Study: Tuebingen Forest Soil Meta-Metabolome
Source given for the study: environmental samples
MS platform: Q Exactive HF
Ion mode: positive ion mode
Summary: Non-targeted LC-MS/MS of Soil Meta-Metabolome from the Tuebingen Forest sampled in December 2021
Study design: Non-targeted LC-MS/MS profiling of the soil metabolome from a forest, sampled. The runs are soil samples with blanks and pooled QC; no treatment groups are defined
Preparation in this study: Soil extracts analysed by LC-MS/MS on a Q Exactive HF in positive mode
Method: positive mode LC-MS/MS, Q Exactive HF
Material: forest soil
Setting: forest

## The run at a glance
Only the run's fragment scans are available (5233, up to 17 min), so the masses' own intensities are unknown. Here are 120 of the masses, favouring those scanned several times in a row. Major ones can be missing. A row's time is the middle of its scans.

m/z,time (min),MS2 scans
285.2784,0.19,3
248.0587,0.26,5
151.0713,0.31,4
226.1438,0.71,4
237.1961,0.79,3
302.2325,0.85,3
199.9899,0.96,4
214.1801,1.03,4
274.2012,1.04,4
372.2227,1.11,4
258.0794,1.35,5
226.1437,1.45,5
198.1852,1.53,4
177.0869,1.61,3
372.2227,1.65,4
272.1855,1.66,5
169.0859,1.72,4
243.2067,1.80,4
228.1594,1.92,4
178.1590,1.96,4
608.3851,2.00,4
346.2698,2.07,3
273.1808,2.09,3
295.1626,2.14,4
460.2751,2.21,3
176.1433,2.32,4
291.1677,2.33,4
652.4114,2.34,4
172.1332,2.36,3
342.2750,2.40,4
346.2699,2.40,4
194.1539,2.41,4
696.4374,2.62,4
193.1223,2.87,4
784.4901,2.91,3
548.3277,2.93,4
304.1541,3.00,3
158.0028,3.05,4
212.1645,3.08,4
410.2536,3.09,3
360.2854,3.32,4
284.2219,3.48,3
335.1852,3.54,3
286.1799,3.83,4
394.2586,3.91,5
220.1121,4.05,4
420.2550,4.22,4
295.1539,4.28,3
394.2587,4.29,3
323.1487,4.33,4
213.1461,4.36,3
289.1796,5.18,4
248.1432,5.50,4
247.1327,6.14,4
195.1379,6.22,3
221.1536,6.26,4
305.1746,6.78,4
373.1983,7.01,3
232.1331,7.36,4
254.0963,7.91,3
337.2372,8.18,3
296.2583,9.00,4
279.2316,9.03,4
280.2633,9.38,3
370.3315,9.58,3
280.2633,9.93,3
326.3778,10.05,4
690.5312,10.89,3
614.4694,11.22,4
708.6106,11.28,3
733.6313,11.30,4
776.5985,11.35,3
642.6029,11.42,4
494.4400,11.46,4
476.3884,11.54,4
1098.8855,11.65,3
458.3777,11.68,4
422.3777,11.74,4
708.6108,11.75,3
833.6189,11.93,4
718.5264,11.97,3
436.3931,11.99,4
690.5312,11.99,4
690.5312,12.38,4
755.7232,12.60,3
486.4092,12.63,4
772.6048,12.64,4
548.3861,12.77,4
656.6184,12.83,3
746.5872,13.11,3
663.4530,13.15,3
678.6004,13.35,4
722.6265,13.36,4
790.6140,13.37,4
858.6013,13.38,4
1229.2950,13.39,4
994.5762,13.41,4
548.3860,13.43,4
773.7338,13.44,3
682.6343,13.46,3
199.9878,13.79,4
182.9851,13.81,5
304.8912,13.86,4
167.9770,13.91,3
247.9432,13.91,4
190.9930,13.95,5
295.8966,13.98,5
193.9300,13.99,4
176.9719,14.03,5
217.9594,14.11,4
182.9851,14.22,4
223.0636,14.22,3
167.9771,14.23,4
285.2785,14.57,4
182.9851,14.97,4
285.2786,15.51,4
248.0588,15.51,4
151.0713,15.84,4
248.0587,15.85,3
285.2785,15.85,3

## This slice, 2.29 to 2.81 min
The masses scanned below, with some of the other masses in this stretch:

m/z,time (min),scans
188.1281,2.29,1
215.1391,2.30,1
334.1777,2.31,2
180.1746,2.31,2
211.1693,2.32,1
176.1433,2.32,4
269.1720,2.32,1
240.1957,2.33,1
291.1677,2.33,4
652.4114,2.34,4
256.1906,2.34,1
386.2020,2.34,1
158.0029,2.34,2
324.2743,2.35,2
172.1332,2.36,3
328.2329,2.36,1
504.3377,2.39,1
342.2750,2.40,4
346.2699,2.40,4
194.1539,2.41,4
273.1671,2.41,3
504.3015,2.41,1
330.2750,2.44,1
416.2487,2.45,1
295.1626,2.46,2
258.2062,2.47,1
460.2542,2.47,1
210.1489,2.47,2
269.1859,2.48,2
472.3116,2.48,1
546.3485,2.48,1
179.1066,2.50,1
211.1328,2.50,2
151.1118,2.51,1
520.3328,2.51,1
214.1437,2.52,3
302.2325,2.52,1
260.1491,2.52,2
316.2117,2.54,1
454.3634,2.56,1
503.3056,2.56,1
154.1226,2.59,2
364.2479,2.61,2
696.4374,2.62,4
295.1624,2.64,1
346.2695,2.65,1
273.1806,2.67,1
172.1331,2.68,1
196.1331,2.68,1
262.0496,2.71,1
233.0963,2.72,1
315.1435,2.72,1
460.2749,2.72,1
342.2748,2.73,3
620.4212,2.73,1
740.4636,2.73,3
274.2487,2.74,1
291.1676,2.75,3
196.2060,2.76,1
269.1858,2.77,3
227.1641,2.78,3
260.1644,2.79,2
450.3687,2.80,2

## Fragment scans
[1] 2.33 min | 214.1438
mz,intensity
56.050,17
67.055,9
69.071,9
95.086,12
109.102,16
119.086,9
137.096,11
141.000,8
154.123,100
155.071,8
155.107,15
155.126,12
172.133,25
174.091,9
Ion formula C11H20NO3+; adduct and structure open.
Fragment ions:
  172.133 C9H18NO2+ (C2H2O lost)
  155.107 C9H15O2+ (C2H5NO lost)
  155.071 C8H11O3+ (C3H9N lost)
  154.123 C9H16NO+ (C2H4O2 lost)
  137.096 C9H13O+ (C2H7NO2 lost)
  119.086 C9H11+
  109.102 C8H13+
  95.086 C7H11+
  69.071 C5H9+
  67.055 C5H7+
  56.050 C3H6N+

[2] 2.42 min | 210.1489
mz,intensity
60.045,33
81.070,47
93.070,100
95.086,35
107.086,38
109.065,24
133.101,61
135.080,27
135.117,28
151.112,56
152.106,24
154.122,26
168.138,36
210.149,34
Ion formula C12H20NO2+; adduct and structure open.
Fragment ions:
  210.149 C12H20NO2+ (precursor)
  168.138 C10H18NO+ (C2H2O lost)
  154.122 C9H16NO+ (C3H4O lost)
  151.112 C10H15O+ (C2H5NO lost)
  135.117 C10H15+ (C2H5NO2 lost)
  135.080 C9H11O+ (C3H9NO lost)
  109.065 C7H9O+
  107.086 C8H11+
  95.086 C7H11+
  93.070 C7H9+
  81.070 C6H9+
  60.045 C2H6NO+

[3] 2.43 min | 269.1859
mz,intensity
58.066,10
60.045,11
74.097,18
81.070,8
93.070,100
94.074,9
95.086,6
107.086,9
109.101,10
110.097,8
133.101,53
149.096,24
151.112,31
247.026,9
Best ion formula, uncertain: C14H25N2O3+. This ion alone may not settle the call.
Fragment ions:
  151.112 C10H15O+
  149.096 C10H13O+
  110.097 C7H12N+
  109.101 C8H13+
  107.086 C8H11+
  95.086 C7H11+
  93.070 C7H9+
  81.070 C6H9+
  74.097 C4H12N+
  60.045 C2H6NO+
  58.066 C3H8N+

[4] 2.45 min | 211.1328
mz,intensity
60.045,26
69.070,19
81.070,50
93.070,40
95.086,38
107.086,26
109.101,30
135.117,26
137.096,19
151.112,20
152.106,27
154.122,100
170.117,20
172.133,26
Ion C12H19O3+, likely [M+H]+ of C12H18O3; structure open.
Fragment ions:
  151.112 C10H15O+ (C2H4O2 lost)
  137.096 C9H13O+ (C3H6O2 lost)
  135.117 C10H15+ (C2H4O3 lost)
  109.101 C8H13+
  107.086 C8H11+
  95.086 C7H11+
  93.070 C7H9+
  81.070 C6H9+
  69.070 C5H9+

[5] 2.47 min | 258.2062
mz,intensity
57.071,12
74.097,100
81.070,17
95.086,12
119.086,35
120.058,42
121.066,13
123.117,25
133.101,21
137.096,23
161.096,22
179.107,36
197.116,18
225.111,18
Best ion formula, uncertain: C14H28NO3+.
Fragment ions:
  137.096 C9H13O+
  123.117 C9H15+
  121.066 C8H9O+
  120.058 C8H8O+•
  119.086 C9H11+
  95.086 C7H11+
  81.070 C6H9+
  57.071 C4H9+

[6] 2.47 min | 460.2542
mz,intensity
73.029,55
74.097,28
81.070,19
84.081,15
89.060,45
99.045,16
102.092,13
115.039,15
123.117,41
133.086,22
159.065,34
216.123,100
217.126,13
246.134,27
Best ion formula, uncertain: C22H38NO9+. This scan alone may not settle the call.
Fragment ions:
  246.134 C11H20NO5+
  216.123 C10H18NO4+
  159.065 C7H11O4+
  123.117 C9H15+
  115.039 C5H7O3+
  102.092 C5H12NO+
  99.045 C5H7O2+
  89.060 C4H9O2+
  84.081 C5H10N+
  81.070 C6H9+
  74.097 C4H12N+
  73.029 C3H5O2+

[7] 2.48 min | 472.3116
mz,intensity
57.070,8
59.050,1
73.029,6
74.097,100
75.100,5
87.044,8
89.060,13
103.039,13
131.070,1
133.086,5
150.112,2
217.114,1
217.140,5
Best ion formula, uncertain: C21H46NO10+. This ion alone may not settle the call.
Fragment ions:
  103.039 C4H7O3+
  89.060 C4H9O2+
  87.044 C4H7O2+
  74.097 C4H12N+
  73.029 C3H5O2+
  57.070 C4H9+

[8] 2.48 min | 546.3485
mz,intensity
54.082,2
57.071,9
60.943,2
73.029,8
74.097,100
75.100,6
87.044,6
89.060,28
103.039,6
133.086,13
Tentative formulas, best first: C24H52NO12+, score 0.73. Assuming C24H52NO12+: fragment formulas: 103.039 C4H7O3+, 89.060 C4H9O2+, 87.044 C4H7O2+, 73.029 C3H5O2+, 57.071 C4H9+.

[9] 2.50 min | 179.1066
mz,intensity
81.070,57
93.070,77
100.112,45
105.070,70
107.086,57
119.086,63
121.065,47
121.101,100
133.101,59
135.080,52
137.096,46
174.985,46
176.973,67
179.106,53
Ion C11H15O2+, likely [M+H]+ of C11H14O2; structure open.
Fragment ions:
  179.106 C11H15O2+ (precursor)
  137.096 C9H13O+ (C2H2O lost)
  135.080 C9H11O+ (C2H4O lost)
  121.065 C8H9O+ (C3H6O lost)
  119.086 C9H11+ (C2H4O2 lost)
  107.086 C8H11+ (C3H4O2 lost)
  105.070 C8H9+ (C3H6O2 lost)
  93.070 C7H9+ (C4H6O2 lost)
  81.070 C6H9+ (C5H6O2 lost)

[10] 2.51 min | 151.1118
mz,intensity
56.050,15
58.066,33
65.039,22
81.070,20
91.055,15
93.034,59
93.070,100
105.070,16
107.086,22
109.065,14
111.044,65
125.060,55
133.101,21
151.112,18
Ion formula C10H15O+; adduct and structure open.
Fragment ions:
  151.112 C10H15O+ (precursor)
  109.065 C7H9O+ (C3H6 lost)
  107.086 C8H11+ (C2H4O lost)
  105.070 C8H9+ (C2H6O lost)
  93.070 C7H9+ (C3H6O lost)
  93.034 C6H5O+ (C4H10 lost)
  91.055 C7H7+ (C3H8O lost)
  81.070 C6H9+ (C4H6O lost)
  65.039 C5H5+ (C5H10O lost)

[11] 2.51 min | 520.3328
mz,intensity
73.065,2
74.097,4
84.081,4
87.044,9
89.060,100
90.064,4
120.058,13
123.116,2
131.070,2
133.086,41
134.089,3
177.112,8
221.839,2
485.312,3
Tentative: undecaethylene glycol (C22H46O12, [M+NH4]+), OCCOCCOCCOCCOCCOCCOCCOCCOCCOCCOCCO, or a close isomer.
Fragment ions:
  177.112 C8H17O4+
  131.070 C6H11O3+
  89.060 C4H9O2+
  87.044 C4H7O2+
  73.065 C4H9O+

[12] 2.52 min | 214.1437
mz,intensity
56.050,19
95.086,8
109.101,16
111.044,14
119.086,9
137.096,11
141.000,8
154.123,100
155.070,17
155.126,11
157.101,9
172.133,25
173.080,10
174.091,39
Ion formula C11H20NO3+; adduct and structure open.
Fragment ions:
  172.133 C9H18NO2+ (C2H2O lost)
  155.070 C8H11O3+ (C3H9N lost)
  154.123 C9H16NO+ (C2H4O2 lost)
  137.096 C9H13O+ (C2H7NO2 lost)
  119.086 C9H11+
  111.044 C6H7O2+
  109.101 C8H13+
  95.086 C7H11+
  56.050 C3H6N+

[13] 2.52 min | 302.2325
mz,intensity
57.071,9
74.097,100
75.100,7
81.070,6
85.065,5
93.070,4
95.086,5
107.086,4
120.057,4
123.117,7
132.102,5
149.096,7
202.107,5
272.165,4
Ion formula C16H32NO4+; adduct and structure open.
Fragment ions:
  202.107 C9H16NO4+
  149.096 C10H13O+
  123.117 C9H15+
  95.086 C7H11+
  93.070 C7H9+
  85.065 C5H9O+
  81.070 C6H9+
  57.071 C4H9+

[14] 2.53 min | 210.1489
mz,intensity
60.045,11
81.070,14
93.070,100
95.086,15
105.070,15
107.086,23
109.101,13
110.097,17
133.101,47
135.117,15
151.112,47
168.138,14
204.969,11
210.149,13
Ion formula C12H20NO2+; adduct and structure open.
Fragment ions:
  210.149 C12H20NO2+ (precursor)
  168.138 C10H18NO+ (C2H2O lost)
  151.112 C10H15O+ (C2H5NO lost)
  135.117 C10H15+ (C2H5NO2 lost)
  110.097 C7H12N+
  109.101 C8H13+
  107.086 C8H11+
  105.070 C8H9+
  95.086 C7H11+
  93.070 C7H9+
  81.070 C6H9+
  60.045 C2H6NO+

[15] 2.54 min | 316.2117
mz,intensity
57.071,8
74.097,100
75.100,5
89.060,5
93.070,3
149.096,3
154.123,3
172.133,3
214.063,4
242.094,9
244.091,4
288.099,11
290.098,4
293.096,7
Ion formula C16H30NO5+; adduct and structure open.
Fragment ions:
  89.060 C4H9O2+
  57.071 C4H9+

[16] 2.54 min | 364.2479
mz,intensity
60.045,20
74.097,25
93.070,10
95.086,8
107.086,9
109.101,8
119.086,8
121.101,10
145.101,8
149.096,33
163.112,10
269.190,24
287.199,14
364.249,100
Ion formula C21H34NO4+; adduct and structure open.
Fragment ions:
  364.249 C21H34NO4+ (precursor)
  269.190 C19H25O+
  163.112 C11H15O+
  149.096 C10H13O+
  119.086 C9H11+
  109.101 C8H13+
  107.086 C8H11+
  95.086 C7H11+
  93.070 C7H9+

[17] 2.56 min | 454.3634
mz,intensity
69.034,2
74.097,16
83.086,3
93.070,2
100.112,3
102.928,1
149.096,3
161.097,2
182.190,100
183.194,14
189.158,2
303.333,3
Tentative formulas, best first: C25H48N3O4+, score 0.75. Top candidate: [M+H]+ of C25H47N3O4. Assuming C25H48N3O4+: assigned ions: 182.190 C12H24N+, 74.097 C4H12N+.

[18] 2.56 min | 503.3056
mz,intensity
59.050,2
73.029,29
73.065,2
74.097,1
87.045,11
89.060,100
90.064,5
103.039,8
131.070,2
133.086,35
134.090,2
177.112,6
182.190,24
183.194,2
Comes out with scan 11, and together they fit one molecule, C22H46O12, as [M+NH4]+ there and [M+H]+ here. Tentative: undecaethylene glycol (C22H46O12, [M+H]+), OCCOCCOCCOCCOCCOCCOCCOCCOCCOCCOCCO, or a close isomer.
Fragment ions:
  177.112 C8H17O4+
  131.070 C6H11O3+
  89.060 C4H9O2+
  87.045 C4H7O2+

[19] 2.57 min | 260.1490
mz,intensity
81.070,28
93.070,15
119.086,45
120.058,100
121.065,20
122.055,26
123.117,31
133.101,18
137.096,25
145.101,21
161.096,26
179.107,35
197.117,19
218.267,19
Ion C12H22NO5+, likely [M+NH4]+ of C12H18O5; structure open.
Fragment ions:
  197.117 C11H17O3+ (CH5NO2 lost)
  179.107 C11H15O2+
  161.096 C11H13O+
  137.096 C9H13O+
  123.117 C9H15+
  121.065 C8H9O+
  120.058 C8H8O+•
  119.086 C9H11+
  93.070 C7H9+
  81.070 C6H9+

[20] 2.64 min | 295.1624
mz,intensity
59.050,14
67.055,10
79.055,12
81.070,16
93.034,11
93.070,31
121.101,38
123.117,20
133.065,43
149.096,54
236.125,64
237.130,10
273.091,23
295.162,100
Best ion formula, uncertain: C13H24N2NaO4+. This ion alone may not settle the call.
Fragment ions:
  295.162 C13H24N2NaO4+ (precursor)
  236.125 C11H19NNaO3+ (C2H5NO lost)
  149.096 C10H13O+
  133.065 C9H9O+
  123.117 C9H15+
  93.070 C7H9+
  93.034 C6H5O+
  81.070 C6H9+
  79.055 C6H7+
  67.055 C5H7+
  59.050 C3H7O+

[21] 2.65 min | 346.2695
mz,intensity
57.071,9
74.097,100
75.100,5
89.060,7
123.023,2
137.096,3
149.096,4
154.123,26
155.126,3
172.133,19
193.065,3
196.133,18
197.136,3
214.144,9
Low-mass fragments fit 172.133 C9H18NO2+, 154.123 C9H16NO+, 89.060 C4H9O2+, 74.097 C4H12N+. Tentative formulas, best first: C17H36N3O4+, score 0.36.

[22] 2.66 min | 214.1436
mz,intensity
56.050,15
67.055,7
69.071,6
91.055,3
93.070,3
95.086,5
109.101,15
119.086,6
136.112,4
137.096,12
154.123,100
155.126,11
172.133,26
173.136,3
Ion formula C11H20NO3+; adduct and structure open.
Fragment ions:
  172.133 C9H18NO2+ (C2H2O lost)
  154.123 C9H16NO+ (C2H4O2 lost)
  137.096 C9H13O+ (C2H7NO2 lost)
  119.086 C9H11+
  109.101 C8H13+
  95.086 C7H11+
  69.071 C5H9+
  67.055 C5H7+
  56.050 C3H6N+

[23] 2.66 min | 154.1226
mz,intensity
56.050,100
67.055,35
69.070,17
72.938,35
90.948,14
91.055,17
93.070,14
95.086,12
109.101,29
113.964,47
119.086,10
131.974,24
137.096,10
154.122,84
Ion formula C9H16NO+; adduct and structure open.
Fragment ions:
  154.122 C9H16NO+ (precursor)
  137.096 C9H13O+ (NH3 lost)
  119.086 C9H11+ (H2O + NH3 lost)
  109.101 C8H13+ (CH3NO lost)
  95.086 C7H11+ (C2H5NO lost)
  93.070 C7H9+ (C2H7NO lost)
  91.055 C7H7+
  69.070 C5H9+ (C4H7NO lost)
  67.055 C5H7+ (C4H9NO lost)
  56.050 C3H6N+ (C6H10O lost)

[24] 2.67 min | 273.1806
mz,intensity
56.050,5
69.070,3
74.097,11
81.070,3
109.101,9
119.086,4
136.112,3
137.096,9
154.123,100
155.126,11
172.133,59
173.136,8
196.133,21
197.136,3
Ion formula C13H25N2O4+; adduct and structure open.
Fragment ions:
  196.133 C11H18NO2+ (C2H7NO2 lost)
  172.133 C9H18NO2+
  154.123 C9H16NO+
  137.096 C9H13O+
  119.086 C9H11+
  109.101 C8H13+
  74.097 C4H12N+
  56.050 C3H6N+

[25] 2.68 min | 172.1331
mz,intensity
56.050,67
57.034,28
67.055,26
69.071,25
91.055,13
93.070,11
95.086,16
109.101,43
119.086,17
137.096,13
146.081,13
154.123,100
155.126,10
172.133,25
Ion C9H18NO2+, likely [M+H]+ of C9H17NO2; structure open.
Fragment ions:
  172.133 C9H18NO2+ (precursor)
  154.123 C9H16NO+ (H2O lost)
  137.096 C9H13O+ (H2O + NH3 lost)
  119.086 C9H11+ (2 H2O + NH3 lost)
  109.101 C8H13+ (CH5NO2 lost)
  95.086 C7H11+ (C2H7NO2 lost)
  93.070 C7H9+
  91.055 C7H7+
  69.071 C5H9+
  67.055 C5H7+
  57.034 C3H5O+
  56.050 C3H6N+

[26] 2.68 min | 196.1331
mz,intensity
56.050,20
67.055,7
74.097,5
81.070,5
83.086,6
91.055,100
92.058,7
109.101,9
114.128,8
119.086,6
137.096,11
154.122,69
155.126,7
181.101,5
Ion formula C11H18NO2+; adduct and structure open. This ion alone may not settle the call.
Fragment ions:
  154.122 C9H16NO+ (C2H2O lost)
  137.096 C9H13O+ (C2H5NO lost)
  119.086 C9H11+ (C2H7NO2 lost)
  114.128 C7H16N+ (C4H2O2 lost)
  109.101 C8H13+ (C3H5NO2 lost)
  91.055 C7H7+
  83.086 C6H11+
  81.070 C6H9+
  74.097 C4H12N+
  67.055 C5H7+
  56.050 C3H6N+

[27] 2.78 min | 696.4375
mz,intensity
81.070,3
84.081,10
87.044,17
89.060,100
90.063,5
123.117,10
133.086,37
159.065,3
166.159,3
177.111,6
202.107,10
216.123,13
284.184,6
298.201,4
[M+NH4]+ of C30H62O16, probably HO-PEG15-OH, OCCOCCOCCOCCOCCOCCOCCOCCOCCOCCOCCOCCOCCOCCOCCO.
Fragment ions:
  216.123 C10H18NO4+
  202.107 C9H16NO4+
  177.111 C8H17O4+
  123.117 C9H15+
  89.060 C4H9O2+
  87.044 C4H7O2+
Chance of each structure for C30H62O16 [M+NH4]+:
  84% HO-PEG15-OH, OCCOCCOCCOCCOCCOCCOCCOCCOCCOCCOCCOCCOCCOCCOCCO
  16% other

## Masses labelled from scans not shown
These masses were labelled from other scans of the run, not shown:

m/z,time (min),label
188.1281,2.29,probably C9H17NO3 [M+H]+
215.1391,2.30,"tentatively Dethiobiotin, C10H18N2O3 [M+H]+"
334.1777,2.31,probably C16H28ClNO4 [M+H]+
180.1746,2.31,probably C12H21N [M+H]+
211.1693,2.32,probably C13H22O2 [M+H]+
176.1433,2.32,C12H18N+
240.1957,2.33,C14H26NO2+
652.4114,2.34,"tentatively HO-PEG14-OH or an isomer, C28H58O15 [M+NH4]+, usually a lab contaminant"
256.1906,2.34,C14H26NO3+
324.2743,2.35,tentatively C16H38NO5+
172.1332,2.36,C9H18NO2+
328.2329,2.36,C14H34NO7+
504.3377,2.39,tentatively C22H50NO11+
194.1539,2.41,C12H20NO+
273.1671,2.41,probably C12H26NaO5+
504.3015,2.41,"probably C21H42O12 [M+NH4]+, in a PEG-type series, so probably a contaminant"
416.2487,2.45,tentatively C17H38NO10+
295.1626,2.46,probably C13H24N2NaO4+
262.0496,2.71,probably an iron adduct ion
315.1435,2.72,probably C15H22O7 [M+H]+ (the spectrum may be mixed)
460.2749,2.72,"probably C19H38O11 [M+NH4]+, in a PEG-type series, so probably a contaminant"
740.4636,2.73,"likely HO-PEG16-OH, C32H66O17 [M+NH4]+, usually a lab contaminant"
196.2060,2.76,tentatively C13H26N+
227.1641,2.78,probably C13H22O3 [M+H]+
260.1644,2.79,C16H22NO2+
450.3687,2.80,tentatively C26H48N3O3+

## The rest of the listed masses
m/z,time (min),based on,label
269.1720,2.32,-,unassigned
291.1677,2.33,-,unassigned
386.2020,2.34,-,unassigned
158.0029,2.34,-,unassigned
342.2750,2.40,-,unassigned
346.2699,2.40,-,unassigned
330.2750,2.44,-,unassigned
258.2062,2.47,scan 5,tentatively C14H28NO3+
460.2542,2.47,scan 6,tentatively C22H38NO9+
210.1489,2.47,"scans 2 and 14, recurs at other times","C12H20NO2+ (perhaps background, or a peak's tail)"
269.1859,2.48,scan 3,tentatively C14H25N2O3+
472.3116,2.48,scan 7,tentatively C21H46NO10+
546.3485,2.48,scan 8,unassigned
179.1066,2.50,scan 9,probably C11H14O2 [M+H]+
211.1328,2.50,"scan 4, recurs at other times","probably C12H18O3 [M+H]+ (perhaps background, or a peak's tail)"
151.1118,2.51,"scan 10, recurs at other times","C10H15O+ (perhaps background, or a peak's tail)"
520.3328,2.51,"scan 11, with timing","probably [M+NH4]+ of the molecule that gives 503.3056 (tentatively undecaethylene glycol or an isomer), usually a lab contaminant"
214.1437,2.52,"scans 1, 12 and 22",C11H20NO3+
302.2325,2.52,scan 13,C16H32NO4+
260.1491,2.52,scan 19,probably C12H18O5 [M+NH4]+
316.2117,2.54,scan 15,C16H30NO5+
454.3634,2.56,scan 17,unassigned
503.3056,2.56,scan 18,"tentatively undecaethylene glycol or an isomer, C22H46O12 [M+H]+, usually a lab contaminant"
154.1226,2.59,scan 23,C9H16NO+
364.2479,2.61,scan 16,C21H34NO4+
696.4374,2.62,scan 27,"likely HO-PEG15-OH, C30H62O16 [M+NH4]+, usually a lab contaminant"
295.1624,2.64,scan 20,tentatively C13H24N2NaO4+
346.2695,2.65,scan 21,unassigned
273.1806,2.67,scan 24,C13H25N2O4+
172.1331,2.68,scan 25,probably C9H17NO2 [M+H]+
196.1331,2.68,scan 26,probably C11H18NO2+
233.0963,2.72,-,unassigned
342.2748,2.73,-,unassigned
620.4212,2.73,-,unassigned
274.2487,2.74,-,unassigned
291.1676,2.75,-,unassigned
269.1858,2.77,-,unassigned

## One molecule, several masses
- At 2.56 min, 2 masses probably come from one molecule, tentatively undecaethylene glycol or an isomer (C22H46O12), usually a lab contaminant: 503.3056 [M+H]+ and 520.3328 [M+NH4]+.